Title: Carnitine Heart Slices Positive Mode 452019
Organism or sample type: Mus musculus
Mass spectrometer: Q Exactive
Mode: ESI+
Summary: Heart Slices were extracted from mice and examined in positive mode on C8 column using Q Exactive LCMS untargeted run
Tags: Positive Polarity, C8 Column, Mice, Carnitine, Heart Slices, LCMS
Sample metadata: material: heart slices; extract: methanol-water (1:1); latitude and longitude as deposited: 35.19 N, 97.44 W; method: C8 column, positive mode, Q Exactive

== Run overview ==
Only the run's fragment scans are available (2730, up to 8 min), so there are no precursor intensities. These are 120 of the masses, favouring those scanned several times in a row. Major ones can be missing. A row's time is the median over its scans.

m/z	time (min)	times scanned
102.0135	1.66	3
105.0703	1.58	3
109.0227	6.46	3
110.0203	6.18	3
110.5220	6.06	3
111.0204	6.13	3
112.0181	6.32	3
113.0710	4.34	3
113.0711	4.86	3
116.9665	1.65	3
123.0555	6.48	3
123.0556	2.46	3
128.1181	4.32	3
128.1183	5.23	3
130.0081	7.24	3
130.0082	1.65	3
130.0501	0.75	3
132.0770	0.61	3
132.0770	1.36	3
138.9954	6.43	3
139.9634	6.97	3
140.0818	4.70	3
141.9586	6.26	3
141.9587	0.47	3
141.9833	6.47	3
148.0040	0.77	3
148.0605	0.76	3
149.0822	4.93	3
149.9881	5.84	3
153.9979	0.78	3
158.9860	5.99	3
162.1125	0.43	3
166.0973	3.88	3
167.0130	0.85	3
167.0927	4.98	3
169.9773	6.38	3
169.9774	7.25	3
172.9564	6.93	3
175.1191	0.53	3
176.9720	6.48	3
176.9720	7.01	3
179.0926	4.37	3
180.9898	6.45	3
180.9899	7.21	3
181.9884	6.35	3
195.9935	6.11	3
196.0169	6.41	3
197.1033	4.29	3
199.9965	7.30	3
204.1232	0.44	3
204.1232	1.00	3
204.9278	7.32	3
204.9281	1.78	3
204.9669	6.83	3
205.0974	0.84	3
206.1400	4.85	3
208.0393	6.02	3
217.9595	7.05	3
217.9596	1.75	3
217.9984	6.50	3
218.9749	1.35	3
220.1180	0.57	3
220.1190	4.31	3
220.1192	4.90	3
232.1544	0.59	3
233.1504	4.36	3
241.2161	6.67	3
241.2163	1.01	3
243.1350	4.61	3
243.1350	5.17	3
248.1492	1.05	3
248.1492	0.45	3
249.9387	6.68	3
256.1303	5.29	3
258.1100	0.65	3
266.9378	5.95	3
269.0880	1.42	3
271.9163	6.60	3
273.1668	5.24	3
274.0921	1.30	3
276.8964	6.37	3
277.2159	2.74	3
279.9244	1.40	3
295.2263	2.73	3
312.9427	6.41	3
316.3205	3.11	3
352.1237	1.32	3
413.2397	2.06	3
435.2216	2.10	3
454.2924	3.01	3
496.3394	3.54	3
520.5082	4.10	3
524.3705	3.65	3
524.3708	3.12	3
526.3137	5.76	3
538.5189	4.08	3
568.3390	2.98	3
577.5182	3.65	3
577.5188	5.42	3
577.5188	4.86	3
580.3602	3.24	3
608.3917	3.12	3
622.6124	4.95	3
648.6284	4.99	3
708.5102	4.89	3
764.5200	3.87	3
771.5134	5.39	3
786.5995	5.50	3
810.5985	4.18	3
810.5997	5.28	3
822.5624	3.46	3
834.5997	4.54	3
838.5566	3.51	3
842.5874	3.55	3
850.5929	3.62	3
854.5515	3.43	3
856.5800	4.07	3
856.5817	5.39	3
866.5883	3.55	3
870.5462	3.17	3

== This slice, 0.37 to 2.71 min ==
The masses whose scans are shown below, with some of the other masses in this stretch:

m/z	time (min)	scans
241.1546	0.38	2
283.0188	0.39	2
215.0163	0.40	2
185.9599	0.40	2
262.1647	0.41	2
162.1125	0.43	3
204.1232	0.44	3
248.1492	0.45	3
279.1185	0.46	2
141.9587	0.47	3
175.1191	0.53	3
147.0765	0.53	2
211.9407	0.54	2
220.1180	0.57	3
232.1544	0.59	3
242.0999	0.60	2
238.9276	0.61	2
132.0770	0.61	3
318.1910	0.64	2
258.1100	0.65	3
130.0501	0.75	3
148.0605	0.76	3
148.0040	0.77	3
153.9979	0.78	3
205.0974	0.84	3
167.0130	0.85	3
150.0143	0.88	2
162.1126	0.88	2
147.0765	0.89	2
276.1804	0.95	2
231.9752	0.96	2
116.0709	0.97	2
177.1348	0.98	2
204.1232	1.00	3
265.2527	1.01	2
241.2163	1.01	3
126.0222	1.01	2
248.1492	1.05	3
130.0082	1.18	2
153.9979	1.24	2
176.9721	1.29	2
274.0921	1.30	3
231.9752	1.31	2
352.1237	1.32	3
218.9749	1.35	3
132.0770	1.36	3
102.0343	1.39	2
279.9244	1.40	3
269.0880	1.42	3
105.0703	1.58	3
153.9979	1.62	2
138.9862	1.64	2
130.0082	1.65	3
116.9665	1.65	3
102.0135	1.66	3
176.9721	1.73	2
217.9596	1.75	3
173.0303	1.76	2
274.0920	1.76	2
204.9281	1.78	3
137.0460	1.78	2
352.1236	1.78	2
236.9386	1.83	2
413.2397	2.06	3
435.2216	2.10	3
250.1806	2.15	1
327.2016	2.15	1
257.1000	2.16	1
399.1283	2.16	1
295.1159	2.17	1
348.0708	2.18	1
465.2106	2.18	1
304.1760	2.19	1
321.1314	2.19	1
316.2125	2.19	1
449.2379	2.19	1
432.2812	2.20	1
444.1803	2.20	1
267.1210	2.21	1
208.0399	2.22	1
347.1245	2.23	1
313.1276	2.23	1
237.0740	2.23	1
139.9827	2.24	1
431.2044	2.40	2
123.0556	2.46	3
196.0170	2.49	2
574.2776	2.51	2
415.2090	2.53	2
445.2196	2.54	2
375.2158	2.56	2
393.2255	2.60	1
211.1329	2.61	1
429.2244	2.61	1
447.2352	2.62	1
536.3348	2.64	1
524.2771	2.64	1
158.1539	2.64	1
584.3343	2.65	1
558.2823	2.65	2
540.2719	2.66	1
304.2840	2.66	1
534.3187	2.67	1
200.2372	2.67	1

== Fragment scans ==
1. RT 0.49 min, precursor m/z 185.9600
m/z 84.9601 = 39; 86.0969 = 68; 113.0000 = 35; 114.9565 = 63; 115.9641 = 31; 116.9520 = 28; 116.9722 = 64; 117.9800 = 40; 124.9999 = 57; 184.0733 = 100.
Reads as inorganic or metal-containing ion. This scan alone may not settle the call. Confidence 0.78.

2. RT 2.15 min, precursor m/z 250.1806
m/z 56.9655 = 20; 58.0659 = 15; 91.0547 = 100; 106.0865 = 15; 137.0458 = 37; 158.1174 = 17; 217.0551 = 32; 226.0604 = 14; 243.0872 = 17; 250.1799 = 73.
Low-mass fragments fit 106.0865 C4H12NO2+, 91.0547 C7H7+, 58.0659 C3H8N+.

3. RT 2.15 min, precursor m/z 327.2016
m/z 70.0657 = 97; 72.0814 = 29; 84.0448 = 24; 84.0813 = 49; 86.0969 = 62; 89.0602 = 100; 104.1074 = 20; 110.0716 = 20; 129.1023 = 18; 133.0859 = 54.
Candidate ion formulas, none certain: C15H27N4O4+, score 0.26. Low-mass fragments fit 110.0716 C5H8N3+, 104.1074 C5H14NO+, 89.0602 C4H9O2+, 86.0969 C5H12N+, 84.0813 C5H10N+, 84.0448 C4H6NO+, 72.0814 C4H10N+, 70.0657 C4H8N+.

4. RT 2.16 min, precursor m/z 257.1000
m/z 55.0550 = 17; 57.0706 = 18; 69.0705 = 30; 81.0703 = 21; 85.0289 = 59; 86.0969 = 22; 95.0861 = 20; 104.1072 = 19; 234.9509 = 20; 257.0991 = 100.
Low-mass fragments fit 104.1072 C5H14NO+, 95.0861 C7H11+, 86.0969 C5H12N+, 85.0289 C4H5O2+, 81.0703 C6H9+, 69.0705 C5H9+, 57.0706 C4H9+, 55.0550 C4H7+.

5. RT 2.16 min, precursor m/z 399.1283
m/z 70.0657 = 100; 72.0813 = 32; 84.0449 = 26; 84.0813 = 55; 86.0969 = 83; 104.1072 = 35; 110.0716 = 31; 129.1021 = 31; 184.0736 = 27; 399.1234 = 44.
Likely Riboflavin, Cc1cc2nc3c(=O)[nH]c(=O)nc-3n(CC(O)C(O)C(O)CO)c2cc1C (C17H20N4O6, [M+Na]+). This scan alone may not settle the call. Confidence 0.75.
Candidates for C17H20N4O6 [M+Na]+, with the chance of each: Riboflavin, Cc1cc2nc3c(=O)[nH]c(=O)nc-3n(CC(O)C(O)C(O)CO)c2cc1C 0.75; not listed 0.25
Fragment ions: m/z 70.0657 C4H8N+; m/z 72.0813 C4H10N+; m/z 84.0449 C4H6NO+; m/z 84.0813 C5H10N+; m/z 86.0969 C5H12N+; m/z 104.1072 C5H14NO+; m/z 110.0716 C5H8N3+; m/z 129.1021 C6H13N2O+

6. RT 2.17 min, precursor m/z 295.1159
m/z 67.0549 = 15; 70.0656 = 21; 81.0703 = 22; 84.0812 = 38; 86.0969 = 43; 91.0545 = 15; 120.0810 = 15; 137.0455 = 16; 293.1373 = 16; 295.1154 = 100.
Low-mass fragments fit 120.0810 C8H10N+, 91.0545 C7H7+, 86.0969 C5H12N+, 84.0812 C5H10N+, 81.0703 C6H9+, 70.0656 C4H8N+, 67.0549 C5H7+.

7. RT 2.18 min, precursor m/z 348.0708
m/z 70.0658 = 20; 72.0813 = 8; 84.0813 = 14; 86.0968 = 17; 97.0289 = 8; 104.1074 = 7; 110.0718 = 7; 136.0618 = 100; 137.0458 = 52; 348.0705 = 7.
Likely formula C10H14N5O7P ([M+H]+, ion C10H15N5O7P+). Confidence 0.72.
Fragment ions: m/z 70.0658 C4H8N+; m/z 72.0813 C4H10N+; m/z 84.0813 C5H10N+; m/z 86.0968 C5H12N+; m/z 97.0289 C5H5O2+; m/z 110.0718 C5H8N3+; m/z 348.0705 precursor

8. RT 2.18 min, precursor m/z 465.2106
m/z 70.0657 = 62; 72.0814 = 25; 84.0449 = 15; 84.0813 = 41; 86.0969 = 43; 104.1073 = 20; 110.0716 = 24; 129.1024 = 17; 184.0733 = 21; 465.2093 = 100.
Low-mass fragments fit 110.0716 C5H8N3+, 104.1073 C5H14NO+, 86.0969 C5H12N+, 84.0813 C5H10N+, 84.0449 C4H6NO+, 72.0814 C4H10N+, 70.0657 C4H8N+.

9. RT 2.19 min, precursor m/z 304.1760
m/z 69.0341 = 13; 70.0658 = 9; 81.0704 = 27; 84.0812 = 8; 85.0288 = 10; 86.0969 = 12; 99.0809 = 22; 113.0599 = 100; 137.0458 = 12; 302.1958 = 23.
Best ion formula, uncertain: C14H26NO6+. This scan alone may not settle the call. Confidence 0.69.
Candidates for C14H22O6 [M+NH4]+, with the chance of each: C=C(C)C(=O)OCCOCCOCCOC(=O)C(=C)C 0.25; not listed 0.75
Fragment ions: m/z 69.0341 C4H5O+; m/z 70.0658 C4H8N+; m/z 81.0704 C6H9+; m/z 84.0812 C5H10N+; m/z 85.0288 C4H5O2+; m/z 86.0969 C5H12N+; m/z 99.0809 C6H11O+; m/z 113.0599 C6H9O2+; m/z 137.0458 C4H9O5+

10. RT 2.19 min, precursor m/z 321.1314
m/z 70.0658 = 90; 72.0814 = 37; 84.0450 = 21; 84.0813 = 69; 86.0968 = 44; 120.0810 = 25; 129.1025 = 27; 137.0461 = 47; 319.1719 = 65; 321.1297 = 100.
Low-mass fragments fit 137.0461 C5H5N4O+, 129.1025 C6H13N2O+, 120.0810 C8H10N+, 86.0968 C5H12N+, 84.0813 C5H10N+, 84.0450 C4H6NO+, 72.0814 C4H10N+, 70.0658 C4H8N+.

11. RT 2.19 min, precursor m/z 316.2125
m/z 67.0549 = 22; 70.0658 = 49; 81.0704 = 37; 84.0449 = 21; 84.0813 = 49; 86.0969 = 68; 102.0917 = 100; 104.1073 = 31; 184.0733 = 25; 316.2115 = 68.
Best ion formula, uncertain: C16H30NO5+. This scan alone may not settle the call. Confidence 0.51.
Fragment ions: m/z 67.0549 C5H7+; m/z 70.0658 C4H8N+; m/z 81.0704 C6H9+; m/z 84.0449 C4H6NO+; m/z 84.0813 C5H10N+; m/z 86.0969 C5H12N+; m/z 102.0917 C5H12NO+; m/z 104.1073 C5H14NO+; m/z 316.2115 precursor

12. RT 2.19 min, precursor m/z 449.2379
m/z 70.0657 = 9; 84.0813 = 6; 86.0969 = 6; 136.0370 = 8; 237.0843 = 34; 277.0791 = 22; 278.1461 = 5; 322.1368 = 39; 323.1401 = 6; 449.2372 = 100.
Low-mass fragments fit 86.0969 C5H12N+, 84.0813 C5H10N+, 70.0657 C4H8N+.

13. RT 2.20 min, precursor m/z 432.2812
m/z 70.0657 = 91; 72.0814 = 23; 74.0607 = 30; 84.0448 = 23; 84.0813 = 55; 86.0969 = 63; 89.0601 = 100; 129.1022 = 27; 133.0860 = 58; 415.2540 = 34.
Best ion formula, uncertain: C18H42NO10+. This scan alone may not settle the call. Confidence 0.86.
Fragment ions: m/z 89.0601 C4H9O2+; m/z 133.0860 C6H13O3+; m/z 415.2540 C18H39O10+

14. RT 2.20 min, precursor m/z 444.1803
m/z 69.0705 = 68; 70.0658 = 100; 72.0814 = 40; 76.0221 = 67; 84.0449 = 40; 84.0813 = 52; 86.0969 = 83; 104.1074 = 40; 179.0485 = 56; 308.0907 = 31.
Likely formula C19H29N3O7S ([M+H]+, ion C19H30N3O7S+). Confidence 0.82.
Candidates for C19H29N3O7S [M+H]+, with the chance of each: CCCCC=CC=CC(=O)NC(CCC(=O)NC(CS)C(=O)NCC(=O)O)C(=O)O (in silico) 0.20; not listed 0.80
Fragment ions: m/z 69.0705 C5H9+; m/z 70.0658 C4H8N+; m/z 72.0814 C4H10N+; m/z 76.0221 C2H6NS+; m/z 84.0449 C4H6NO+; m/z 84.0813 C5H10N+; m/z 86.0969 C5H12N+; m/z 104.1074 C5H14NO+; m/z 179.0485 C5H11N2O3S+; m/z 308.0907 C10H18N3O6S+

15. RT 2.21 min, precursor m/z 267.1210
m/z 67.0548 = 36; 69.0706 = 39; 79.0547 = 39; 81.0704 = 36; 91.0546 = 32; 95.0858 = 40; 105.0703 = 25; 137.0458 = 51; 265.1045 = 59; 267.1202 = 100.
Low-mass fragments fit 105.0703 C8H9+, 95.0858 C7H11+, 91.0546 C7H7+, 81.0704 C6H9+, 79.0547 C6H7+, 69.0706 C5H9+, 67.0548 C5H7+.

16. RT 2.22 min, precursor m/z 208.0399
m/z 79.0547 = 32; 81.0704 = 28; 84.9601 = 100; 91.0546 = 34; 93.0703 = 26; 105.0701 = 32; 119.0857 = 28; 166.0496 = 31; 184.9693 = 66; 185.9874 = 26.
Not annotated.

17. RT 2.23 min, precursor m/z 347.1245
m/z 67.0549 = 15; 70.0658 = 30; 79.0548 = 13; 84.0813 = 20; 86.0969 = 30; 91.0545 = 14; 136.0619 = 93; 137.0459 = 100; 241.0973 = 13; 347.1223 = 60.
Low-mass fragments fit 91.0545 C7H7+, 86.0969 C5H12N+, 84.0813 C5H10N+, 79.0548 C6H7+, 70.0658 C4H8N+, 67.0549 C5H7+.

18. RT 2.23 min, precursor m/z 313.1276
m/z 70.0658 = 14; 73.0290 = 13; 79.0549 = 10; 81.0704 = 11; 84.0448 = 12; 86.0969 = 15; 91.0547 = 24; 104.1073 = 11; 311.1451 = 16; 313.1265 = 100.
Low-mass fragments fit 104.1073 C5H14NO+, 91.0547 C7H7+, 86.0969 C5H12N+, 84.0448 C4H6NO+, 81.0704 C6H9+, 79.0549 C6H7+, 73.0290 C3H5O2+, 70.0658 C4H8N+.

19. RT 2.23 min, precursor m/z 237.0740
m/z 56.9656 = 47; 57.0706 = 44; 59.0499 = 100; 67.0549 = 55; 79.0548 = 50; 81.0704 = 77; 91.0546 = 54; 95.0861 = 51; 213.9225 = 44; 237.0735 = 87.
Low-mass fragments fit 95.0861 C7H11+, 91.0546 C7H7+, 81.0704 C6H9+, 79.0548 C6H7+, 67.0549 C5H7+, 59.0499 C3H7O+, 57.0706 C4H9+.

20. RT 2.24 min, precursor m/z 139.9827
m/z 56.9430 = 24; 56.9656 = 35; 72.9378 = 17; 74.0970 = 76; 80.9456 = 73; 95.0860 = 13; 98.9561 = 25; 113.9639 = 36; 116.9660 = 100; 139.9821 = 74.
Reads as inorganic or metal-containing ion. Confidence 0.80.

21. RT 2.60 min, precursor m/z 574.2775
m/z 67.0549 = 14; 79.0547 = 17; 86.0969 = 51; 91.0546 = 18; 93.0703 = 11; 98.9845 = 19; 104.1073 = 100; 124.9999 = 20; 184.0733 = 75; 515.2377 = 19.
Low-mass fragments fit 104.1073 C5H14NO+, 93.0703 C7H9+, 91.0546 C7H7+, 86.0969 C5H12N+, 79.0547 C6H7+, 67.0549 C5H7+.

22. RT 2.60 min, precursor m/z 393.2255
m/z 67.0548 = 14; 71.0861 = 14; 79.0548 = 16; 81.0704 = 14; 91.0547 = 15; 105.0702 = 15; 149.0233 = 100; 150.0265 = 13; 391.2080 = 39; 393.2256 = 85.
Best ion formula, uncertain: C20H34NaO6+. Confidence 0.50.
Fragment ions: m/z 67.0548 C5H7+; m/z 71.0861 C5H11+; m/z 79.0548 C6H7+; m/z 81.0704 C6H9+; m/z 91.0547 C7H7+; m/z 105.0702 C8H9+; m/z 149.0233 C8H5O3+; m/z 393.2256 precursor

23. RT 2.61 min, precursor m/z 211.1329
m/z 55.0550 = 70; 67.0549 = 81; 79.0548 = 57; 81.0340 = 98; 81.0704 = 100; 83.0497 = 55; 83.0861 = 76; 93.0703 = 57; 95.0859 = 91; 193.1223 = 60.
Likely formula C12H18O3 ([M+H]+, ion C12H19O3+). Confidence 0.82.
Candidates for C12H18O3 [M+H]+, with the chance of each: 2-furan-octanoic acid, O=C(O)CCCCCCCc1ccco1 0.10; not listed 0.90
Fragment ions: m/z 55.0550 C4H7+; m/z 67.0549 C5H7+; m/z 79.0548 C6H7+; m/z 81.0340 C5H5O+; m/z 81.0704 C6H9+; m/z 83.0497 C5H7O+; m/z 83.0861 C6H11+; m/z 93.0703 C7H9+; m/z 95.0859 C7H11+; m/z 193.1223 C12H17O2+

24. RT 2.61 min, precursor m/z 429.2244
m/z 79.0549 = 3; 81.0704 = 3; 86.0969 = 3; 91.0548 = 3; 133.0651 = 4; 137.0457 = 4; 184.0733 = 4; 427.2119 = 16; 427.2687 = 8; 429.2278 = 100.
Low-mass fragments fit 91.0548 C7H7+, 86.0969 C5H12N+, 81.0704 C6H9+, 79.0549 C6H7+.

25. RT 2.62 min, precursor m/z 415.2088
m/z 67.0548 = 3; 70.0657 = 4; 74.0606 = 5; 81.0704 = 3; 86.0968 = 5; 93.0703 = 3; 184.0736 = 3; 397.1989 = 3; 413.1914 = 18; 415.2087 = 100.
Candidate ion formulas, none certain: C19H31N2O8+, score 0.16. Mass differences fit H2O to 397.1989. Low-mass fragments fit 93.0703 C7H9+, 86.0968 C5H12N+, 81.0704 C6H9+, 74.0606 C3H8NO+, 70.0657 C4H8N+, 67.0548 C5H7+.

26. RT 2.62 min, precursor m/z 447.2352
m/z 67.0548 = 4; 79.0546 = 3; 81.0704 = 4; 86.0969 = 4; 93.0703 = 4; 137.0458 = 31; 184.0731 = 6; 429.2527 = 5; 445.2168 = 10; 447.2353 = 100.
Best ion formula, uncertain: C21H31N6O5+. The call may need more than this one scan. Confidence 0.58.
Candidates for C21H30N6O5 [M+H]+, with the chance of each: NCCCCC(N)C(=O)NC(Cc1cnc[nH]1)C(=O)NC(Cc1ccc(O)cc1)C(=O)O 0.39; not listed 0.61
Fragment ions: m/z 67.0548 C5H7+; m/z 79.0546 C6H7+; m/z 81.0704 C6H9+; m/z 86.0969 C5H12N+; m/z 93.0703 C7H9+; m/z 447.2353 precursor

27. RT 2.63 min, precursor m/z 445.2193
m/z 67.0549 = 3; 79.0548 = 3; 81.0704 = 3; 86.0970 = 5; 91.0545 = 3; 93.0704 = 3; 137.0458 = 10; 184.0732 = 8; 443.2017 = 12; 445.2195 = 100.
Low-mass fragments fit 93.0704 C7H9+, 91.0545 C7H7+, 86.0970 C5H12N+, 81.0704 C6H9+, 79.0548 C6H7+, 67.0549 C5H7+.

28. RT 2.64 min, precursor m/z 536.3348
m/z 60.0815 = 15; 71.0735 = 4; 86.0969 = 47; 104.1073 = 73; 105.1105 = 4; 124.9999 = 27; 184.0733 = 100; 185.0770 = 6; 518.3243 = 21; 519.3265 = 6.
Likely formula C26H50NO8P ([M+H]+, ion C26H51NO8P+). Confidence 0.98.
Fragment ions: m/z 60.0815 C3H10N+; m/z 86.0969 C5H12N+; m/z 104.1073 C5H14NO+; m/z 124.9999 C2H6O4P+; m/z 184.0733 C5H15NO4P+; m/z 518.3243 C26H49NO7P+

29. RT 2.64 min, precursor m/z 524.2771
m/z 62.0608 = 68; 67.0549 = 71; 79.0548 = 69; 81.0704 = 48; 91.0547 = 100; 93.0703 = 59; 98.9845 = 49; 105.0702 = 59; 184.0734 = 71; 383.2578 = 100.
Candidate ion formulas, none certain: C27H43NO7P+, score 0.76. Top candidate: [M+H]+ of C27H42NO7P. Assuming C27H43NO7P+: assigned ions: 184.0734 C5H15NO4P+, 105.0702 C8H9+, 98.9845 H4O4P+, 93.0703 C7H9+, 91.0547 C7H7+, 81.0704 C6H9+, 79.0548 C6H7+, 67.0549 C5H7+, 62.0608 C2H8NO+.

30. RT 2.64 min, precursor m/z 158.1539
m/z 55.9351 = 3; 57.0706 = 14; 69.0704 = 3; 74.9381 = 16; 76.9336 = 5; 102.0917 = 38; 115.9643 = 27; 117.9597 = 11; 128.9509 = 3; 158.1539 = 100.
Likely formula C9H19NO ([M+H]+, ion C9H20NO+).

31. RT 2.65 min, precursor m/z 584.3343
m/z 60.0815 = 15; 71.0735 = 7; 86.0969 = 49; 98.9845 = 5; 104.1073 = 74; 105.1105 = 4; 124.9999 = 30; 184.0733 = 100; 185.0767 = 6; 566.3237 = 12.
A weak lead: LPC 22:6;O, C30H50NO8P, [M+H]+. Confidence 0.59.
Fragment ions: m/z 60.0815 C3H10N+; m/z 86.0969 C5H12N+; m/z 98.9845 H4O4P+; m/z 104.1073 C5H14NO+; m/z 124.9999 C2H6O4P+; m/z 184.0733 C5H15NO4P+; m/z 566.3237 C30H49NO7P+

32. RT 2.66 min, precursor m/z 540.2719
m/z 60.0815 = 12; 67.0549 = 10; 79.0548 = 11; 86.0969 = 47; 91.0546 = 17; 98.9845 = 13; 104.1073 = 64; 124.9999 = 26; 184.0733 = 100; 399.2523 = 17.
Candidate ion formulas, none certain: C27H43NO8P+, score 0.76. Top candidate: [M+H]+ of C27H42NO8P. Assuming C27H43NO8P+: peaks explained: 184.0733 C5H15NO4P+, 124.9999 C2H6O4P+, 104.1073 C5H14NO+, 98.9845 H4O4P+, 91.0546 C7H7+, 86.0969 C5H12N+, 79.0548 C6H7+, 67.0549 C5H7+, 60.0815 C3H10N+.

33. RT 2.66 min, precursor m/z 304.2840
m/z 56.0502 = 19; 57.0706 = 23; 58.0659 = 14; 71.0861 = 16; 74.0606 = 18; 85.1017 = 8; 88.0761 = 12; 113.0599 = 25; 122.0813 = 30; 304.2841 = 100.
Likely formula C17H37NO3 ([M+H]+, ion C17H38NO3+). Confidence 0.82. Likely class: Organonitrogen compounds.
Candidates for C17H37NO3 [M+H]+, with the chance of each: N,N-bis(2-hydroxyethyl)tridecan-1-amine oxide, CCCCCCCCCCCCC[N+]([O-])(CCO)CCO 0.49; not listed 0.51
Fragment ions: m/z 56.0502 C3H6N+; m/z 57.0706 C4H9+; m/z 58.0659 C3H8N+; m/z 71.0861 C5H11+; m/z 74.0606 C3H8NO+; m/z 85.1017 C6H13+; m/z 88.0761 C4H10NO+; m/z 113.0599 C6H9O2+; m/z 122.0813 C4H12NO3+; m/z 304.2841 precursor

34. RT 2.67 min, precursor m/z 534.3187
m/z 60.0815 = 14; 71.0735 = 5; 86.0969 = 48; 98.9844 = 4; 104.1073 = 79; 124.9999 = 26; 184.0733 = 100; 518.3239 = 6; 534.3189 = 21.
Likely the lipid PC 18:2 (C26H48NO8P, [M+H]+). Confidence 0.70.
Fragment ions: m/z 60.0815 C3H10N+; m/z 86.0969 C5H12N+; m/z 98.9844 H4O4P+; m/z 104.1073 C5H14NO+; m/z 124.9999 C2H6O4P+; m/z 184.0733 C5H15NO4P+; m/z 534.3189 precursor

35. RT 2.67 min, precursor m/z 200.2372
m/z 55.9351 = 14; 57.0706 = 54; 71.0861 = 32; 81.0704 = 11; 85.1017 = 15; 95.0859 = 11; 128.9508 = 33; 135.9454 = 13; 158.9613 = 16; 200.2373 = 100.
Likely formula C13H26 ([M+NH4]+, ion C13H30N+). Confidence 0.83.
Fragment ions: m/z 57.0706 C4H9+; m/z 71.0861 C5H11+; m/z 85.1017 C6H13+; m/z 200.2373 precursor

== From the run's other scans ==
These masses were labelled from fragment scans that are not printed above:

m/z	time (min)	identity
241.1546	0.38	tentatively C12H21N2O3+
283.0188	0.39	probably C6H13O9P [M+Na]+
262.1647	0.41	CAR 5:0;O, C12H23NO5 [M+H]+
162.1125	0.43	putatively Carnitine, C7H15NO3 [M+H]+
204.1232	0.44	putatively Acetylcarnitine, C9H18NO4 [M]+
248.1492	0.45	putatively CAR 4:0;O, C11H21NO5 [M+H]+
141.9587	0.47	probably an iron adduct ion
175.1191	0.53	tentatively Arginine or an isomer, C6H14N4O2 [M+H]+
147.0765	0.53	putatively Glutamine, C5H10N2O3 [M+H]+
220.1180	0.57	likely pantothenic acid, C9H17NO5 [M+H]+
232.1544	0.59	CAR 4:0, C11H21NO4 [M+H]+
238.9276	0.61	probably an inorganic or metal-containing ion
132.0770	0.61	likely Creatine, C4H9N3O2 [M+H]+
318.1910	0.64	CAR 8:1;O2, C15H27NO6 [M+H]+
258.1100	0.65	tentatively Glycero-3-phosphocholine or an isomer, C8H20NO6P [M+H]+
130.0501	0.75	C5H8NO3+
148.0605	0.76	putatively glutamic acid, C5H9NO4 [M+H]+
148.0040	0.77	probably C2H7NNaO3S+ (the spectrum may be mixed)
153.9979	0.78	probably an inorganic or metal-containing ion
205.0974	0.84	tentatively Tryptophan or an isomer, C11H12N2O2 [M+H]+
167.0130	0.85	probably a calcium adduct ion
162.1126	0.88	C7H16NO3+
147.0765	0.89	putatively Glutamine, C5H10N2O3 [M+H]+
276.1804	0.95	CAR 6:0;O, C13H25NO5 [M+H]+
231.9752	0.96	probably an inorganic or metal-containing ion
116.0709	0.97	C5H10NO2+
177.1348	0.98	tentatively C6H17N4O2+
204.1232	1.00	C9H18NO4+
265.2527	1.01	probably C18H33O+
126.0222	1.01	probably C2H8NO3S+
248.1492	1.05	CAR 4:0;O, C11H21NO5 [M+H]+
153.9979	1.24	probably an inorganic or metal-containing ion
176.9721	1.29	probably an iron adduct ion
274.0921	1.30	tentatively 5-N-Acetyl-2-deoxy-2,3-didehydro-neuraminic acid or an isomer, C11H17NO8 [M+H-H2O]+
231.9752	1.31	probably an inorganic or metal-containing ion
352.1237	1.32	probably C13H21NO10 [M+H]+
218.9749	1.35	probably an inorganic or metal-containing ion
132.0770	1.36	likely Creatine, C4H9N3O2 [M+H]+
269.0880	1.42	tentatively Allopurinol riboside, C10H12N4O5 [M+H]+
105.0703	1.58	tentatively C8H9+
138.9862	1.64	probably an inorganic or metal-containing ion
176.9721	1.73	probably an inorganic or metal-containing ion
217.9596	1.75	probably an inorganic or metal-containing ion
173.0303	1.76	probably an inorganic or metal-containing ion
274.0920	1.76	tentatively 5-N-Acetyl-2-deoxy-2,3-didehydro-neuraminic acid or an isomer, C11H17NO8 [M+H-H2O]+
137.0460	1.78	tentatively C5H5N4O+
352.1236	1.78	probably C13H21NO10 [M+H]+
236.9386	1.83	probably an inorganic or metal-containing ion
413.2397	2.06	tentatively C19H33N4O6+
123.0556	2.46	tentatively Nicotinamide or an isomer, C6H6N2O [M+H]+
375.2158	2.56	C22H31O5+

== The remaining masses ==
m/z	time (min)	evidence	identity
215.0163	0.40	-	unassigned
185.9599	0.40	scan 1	probably an inorganic or metal-containing ion
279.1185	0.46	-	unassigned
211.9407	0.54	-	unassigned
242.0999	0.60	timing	probably [M+Na]+ of the molecule that gives 220.1180 (likely pantothenic acid)
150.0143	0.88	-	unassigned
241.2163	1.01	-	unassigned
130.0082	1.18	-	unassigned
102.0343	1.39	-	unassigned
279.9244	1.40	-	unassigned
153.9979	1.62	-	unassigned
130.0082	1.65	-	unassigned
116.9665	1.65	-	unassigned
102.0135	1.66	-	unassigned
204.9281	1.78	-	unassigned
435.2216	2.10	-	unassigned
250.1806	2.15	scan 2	unassigned
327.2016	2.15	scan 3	unassigned
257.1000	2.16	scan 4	unassigned
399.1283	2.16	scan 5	likely Riboflavin, C17H20N4O6 [M+Na]+
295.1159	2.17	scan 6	unassigned
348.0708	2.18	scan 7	probably C10H14N5O7P [M+H]+
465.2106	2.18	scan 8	unassigned
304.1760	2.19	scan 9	tentatively C14H26NO6+
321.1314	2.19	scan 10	unassigned
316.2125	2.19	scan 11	tentatively C16H30NO5+
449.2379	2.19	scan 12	unassigned
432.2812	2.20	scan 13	tentatively C18H42NO10+
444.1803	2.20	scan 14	probably C19H29N3O7S [M+H]+
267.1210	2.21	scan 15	unassigned
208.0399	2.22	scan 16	unassigned
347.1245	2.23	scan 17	unassigned
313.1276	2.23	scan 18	unassigned
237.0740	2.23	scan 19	unassigned
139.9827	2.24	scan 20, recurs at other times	probably an inorganic or metal-containing ion (perhaps background, or a peak's tail)
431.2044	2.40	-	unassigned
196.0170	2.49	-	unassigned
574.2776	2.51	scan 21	unassigned
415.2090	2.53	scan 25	unassigned
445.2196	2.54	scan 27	unassigned
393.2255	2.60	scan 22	tentatively C20H34NaO6+
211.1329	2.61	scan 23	probably C12H18O3 [M+H]+
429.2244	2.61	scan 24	unassigned
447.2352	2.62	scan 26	tentatively C21H31N6O5+
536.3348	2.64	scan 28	probably C26H50NO8P [M+H]+
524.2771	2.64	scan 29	unassigned
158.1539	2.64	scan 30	probably C9H19NO [M+H]+
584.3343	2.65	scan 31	tentatively LPC 22:6;O, C30H50NO8P [M+H]+
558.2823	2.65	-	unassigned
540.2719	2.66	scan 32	unassigned
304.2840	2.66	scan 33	probably C17H37NO3 [M+H]+
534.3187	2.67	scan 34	likely PC 18:2, C26H48NO8P [M+H]+
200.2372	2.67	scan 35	probably C13H26 [M+NH4]+

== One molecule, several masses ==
- At 0.57 min, 2 masses probably come from one molecule, likely pantothenic acid (C9H17NO5): 220.1180 [M+H]+ and 242.0999 [M+Na]+.